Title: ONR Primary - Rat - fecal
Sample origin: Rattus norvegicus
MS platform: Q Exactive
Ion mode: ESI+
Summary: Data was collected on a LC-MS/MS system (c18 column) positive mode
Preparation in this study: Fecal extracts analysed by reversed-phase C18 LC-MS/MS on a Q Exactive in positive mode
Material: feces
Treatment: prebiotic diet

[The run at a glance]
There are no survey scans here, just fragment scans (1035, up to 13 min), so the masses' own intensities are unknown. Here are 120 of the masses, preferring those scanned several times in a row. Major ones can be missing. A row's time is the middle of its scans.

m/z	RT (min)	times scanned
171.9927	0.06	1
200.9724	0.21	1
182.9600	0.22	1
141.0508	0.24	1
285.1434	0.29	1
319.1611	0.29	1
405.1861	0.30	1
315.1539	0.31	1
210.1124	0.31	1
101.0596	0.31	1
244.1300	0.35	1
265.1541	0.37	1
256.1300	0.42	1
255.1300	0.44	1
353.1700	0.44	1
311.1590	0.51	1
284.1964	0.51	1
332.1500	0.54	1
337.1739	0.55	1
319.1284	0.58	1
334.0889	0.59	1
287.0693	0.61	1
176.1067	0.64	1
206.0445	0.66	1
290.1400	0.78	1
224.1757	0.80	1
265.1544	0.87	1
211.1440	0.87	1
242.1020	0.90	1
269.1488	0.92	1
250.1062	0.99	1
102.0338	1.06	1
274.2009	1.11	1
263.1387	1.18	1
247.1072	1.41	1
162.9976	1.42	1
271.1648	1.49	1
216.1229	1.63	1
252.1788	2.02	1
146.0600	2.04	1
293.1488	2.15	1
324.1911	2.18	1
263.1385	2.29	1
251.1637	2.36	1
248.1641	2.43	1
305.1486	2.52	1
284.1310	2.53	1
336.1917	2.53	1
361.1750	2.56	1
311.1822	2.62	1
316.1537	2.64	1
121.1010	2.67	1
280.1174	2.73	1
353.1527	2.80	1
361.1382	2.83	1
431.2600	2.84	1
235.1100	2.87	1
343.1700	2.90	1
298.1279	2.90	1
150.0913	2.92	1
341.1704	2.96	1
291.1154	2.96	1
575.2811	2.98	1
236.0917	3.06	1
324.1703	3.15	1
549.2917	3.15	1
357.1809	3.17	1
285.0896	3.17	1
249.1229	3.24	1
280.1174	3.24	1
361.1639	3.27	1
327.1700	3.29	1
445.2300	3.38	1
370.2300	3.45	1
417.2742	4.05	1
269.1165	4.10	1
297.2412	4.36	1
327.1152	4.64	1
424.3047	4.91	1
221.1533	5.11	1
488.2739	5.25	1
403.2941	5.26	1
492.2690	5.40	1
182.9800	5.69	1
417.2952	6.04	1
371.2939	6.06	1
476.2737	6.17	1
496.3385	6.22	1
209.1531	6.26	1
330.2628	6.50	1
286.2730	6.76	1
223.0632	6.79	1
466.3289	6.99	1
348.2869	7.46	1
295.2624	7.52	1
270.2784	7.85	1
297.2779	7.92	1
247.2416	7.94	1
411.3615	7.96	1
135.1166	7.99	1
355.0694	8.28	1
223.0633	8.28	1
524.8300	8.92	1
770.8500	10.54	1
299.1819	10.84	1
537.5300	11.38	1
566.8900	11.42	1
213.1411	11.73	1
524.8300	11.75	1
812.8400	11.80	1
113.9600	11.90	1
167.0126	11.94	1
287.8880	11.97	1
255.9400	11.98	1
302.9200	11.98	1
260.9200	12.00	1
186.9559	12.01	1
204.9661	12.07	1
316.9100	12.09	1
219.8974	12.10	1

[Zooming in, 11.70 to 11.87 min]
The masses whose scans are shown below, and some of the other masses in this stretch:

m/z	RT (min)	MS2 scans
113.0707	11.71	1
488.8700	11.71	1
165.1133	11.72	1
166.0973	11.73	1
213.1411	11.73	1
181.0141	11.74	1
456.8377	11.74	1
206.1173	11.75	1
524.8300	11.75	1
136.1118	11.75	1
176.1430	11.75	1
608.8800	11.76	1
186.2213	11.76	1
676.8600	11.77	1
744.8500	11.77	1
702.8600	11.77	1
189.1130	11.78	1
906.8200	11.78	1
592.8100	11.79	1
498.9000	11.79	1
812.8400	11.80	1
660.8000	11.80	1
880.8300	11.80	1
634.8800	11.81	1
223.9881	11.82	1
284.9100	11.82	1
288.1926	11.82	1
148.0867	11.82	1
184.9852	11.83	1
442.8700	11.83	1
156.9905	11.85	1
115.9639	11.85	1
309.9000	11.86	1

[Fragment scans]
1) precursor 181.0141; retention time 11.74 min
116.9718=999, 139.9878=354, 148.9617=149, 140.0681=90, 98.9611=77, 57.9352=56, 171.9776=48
Reads as inorganic or metal-containing ion.

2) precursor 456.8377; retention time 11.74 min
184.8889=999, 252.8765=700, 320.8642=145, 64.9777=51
Reads as inorganic or metal-containing ion.

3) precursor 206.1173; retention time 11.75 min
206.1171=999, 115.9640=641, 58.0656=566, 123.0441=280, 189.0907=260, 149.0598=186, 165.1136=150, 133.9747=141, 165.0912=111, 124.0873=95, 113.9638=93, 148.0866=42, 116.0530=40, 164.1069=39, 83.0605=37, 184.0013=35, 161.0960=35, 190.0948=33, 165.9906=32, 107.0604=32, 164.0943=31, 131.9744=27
The ion is C12H16NO2+.
Peak formulas, by exact mass: 206.1171 C12H16NO2+ precursor | 189.0907 C12H13O2+ | 165.0912 C10H13O2+ | 164.1069 C10H14NO+ | 161.0960 C11H13O+ | 149.0598 C9H9O2+ | 123.0441 C7H7O2+ | 58.0656 C3H8N+

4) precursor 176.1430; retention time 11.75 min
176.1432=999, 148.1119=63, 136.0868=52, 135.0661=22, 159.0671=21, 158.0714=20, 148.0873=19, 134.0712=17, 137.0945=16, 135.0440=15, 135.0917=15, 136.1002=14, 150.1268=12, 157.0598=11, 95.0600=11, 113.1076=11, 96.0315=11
Best ion formula, uncertain: C12H18N+. A better scan would help confirm this.

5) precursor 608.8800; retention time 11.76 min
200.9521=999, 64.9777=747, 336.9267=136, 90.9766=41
Reads as inorganic or metal-containing ion.

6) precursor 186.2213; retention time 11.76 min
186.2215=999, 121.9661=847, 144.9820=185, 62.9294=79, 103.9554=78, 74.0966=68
Best ion formula, uncertain: C12H28N+. Some main peaks are unassigned, so the spectrum may be mixed.

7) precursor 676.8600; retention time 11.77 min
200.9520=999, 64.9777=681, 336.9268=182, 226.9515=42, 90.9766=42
Reads as inorganic or metal-containing ion.

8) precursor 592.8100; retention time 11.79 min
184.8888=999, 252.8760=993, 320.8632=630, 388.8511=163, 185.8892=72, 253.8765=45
Reads as inorganic or metal-containing ion.

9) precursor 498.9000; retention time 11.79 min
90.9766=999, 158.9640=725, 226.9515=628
Reads as salt cluster ion.

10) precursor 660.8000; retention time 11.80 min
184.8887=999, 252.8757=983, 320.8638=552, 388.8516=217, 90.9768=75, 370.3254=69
Reads as inorganic or metal-containing ion.

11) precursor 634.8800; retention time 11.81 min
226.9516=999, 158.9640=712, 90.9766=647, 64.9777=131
Reads as salt cluster ion.

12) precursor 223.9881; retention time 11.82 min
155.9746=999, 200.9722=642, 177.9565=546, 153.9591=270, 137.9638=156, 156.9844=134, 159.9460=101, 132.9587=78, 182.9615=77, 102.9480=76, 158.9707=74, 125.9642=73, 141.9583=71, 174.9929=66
Reads as inorganic or metal-containing ion.

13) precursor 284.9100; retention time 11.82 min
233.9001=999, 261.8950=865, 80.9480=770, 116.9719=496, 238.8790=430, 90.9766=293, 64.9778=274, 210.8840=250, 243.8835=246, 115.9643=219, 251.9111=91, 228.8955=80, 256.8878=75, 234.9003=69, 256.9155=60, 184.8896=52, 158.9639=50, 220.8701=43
Reads as inorganic or metal-containing ion.

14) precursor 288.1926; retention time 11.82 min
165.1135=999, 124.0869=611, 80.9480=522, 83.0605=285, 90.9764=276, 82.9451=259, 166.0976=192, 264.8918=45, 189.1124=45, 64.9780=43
Best ion formula, uncertain: C14H22N7+. This ion alone may not settle the call.
Peak formulas, by exact mass: 189.1124 C10H13N4+ | 165.1135 C8H13N4+ | 124.0869 C6H10N3+ | 83.0605 C4H7N2+

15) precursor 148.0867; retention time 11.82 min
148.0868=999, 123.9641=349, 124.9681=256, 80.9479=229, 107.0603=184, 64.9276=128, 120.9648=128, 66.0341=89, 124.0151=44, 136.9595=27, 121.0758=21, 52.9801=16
Best ion formula, uncertain: C8H10N3+.

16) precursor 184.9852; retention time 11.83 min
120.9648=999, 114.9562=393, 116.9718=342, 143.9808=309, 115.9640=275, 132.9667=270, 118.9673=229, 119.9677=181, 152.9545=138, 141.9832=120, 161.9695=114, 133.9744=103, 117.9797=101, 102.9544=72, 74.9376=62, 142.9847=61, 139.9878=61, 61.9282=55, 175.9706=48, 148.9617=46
Reads as inorganic or metal-containing ion.

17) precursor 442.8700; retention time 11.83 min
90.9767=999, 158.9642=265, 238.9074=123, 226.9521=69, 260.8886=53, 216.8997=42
Reads as inorganic or metal-containing ion.

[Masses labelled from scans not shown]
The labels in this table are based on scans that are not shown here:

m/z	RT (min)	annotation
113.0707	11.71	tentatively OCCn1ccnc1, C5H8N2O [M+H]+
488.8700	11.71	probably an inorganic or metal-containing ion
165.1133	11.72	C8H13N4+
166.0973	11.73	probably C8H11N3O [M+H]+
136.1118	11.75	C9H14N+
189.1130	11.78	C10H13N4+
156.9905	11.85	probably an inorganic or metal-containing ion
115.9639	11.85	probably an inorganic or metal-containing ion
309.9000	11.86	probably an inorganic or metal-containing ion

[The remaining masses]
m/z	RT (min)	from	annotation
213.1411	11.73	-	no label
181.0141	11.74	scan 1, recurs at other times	probably an inorganic or metal-containing ion (perhaps background, or a peak's tail)
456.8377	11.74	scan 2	probably an inorganic or metal-containing ion
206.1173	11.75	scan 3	C12H16NO2+
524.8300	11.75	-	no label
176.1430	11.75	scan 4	tentatively C12H18N+
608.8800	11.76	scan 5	probably an inorganic or metal-containing ion
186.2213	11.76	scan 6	tentatively C12H28N+ (the spectrum may be mixed)
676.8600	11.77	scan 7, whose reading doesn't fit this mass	no label
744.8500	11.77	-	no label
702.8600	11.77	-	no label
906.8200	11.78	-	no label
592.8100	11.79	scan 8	probably an inorganic or metal-containing ion
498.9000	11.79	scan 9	probably a salt cluster ion
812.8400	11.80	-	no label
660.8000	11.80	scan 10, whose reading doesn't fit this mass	no label
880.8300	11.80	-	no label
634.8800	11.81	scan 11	probably a salt cluster ion
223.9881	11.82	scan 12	probably an inorganic or metal-containing ion
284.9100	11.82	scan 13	probably an inorganic or metal-containing ion
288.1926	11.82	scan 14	tentatively C14H22N7+
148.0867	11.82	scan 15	tentatively C8H10N3+
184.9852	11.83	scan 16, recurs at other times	probably an inorganic or metal-containing ion (perhaps background, or a peak's tail)
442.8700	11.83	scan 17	probably an inorganic or metal-containing ion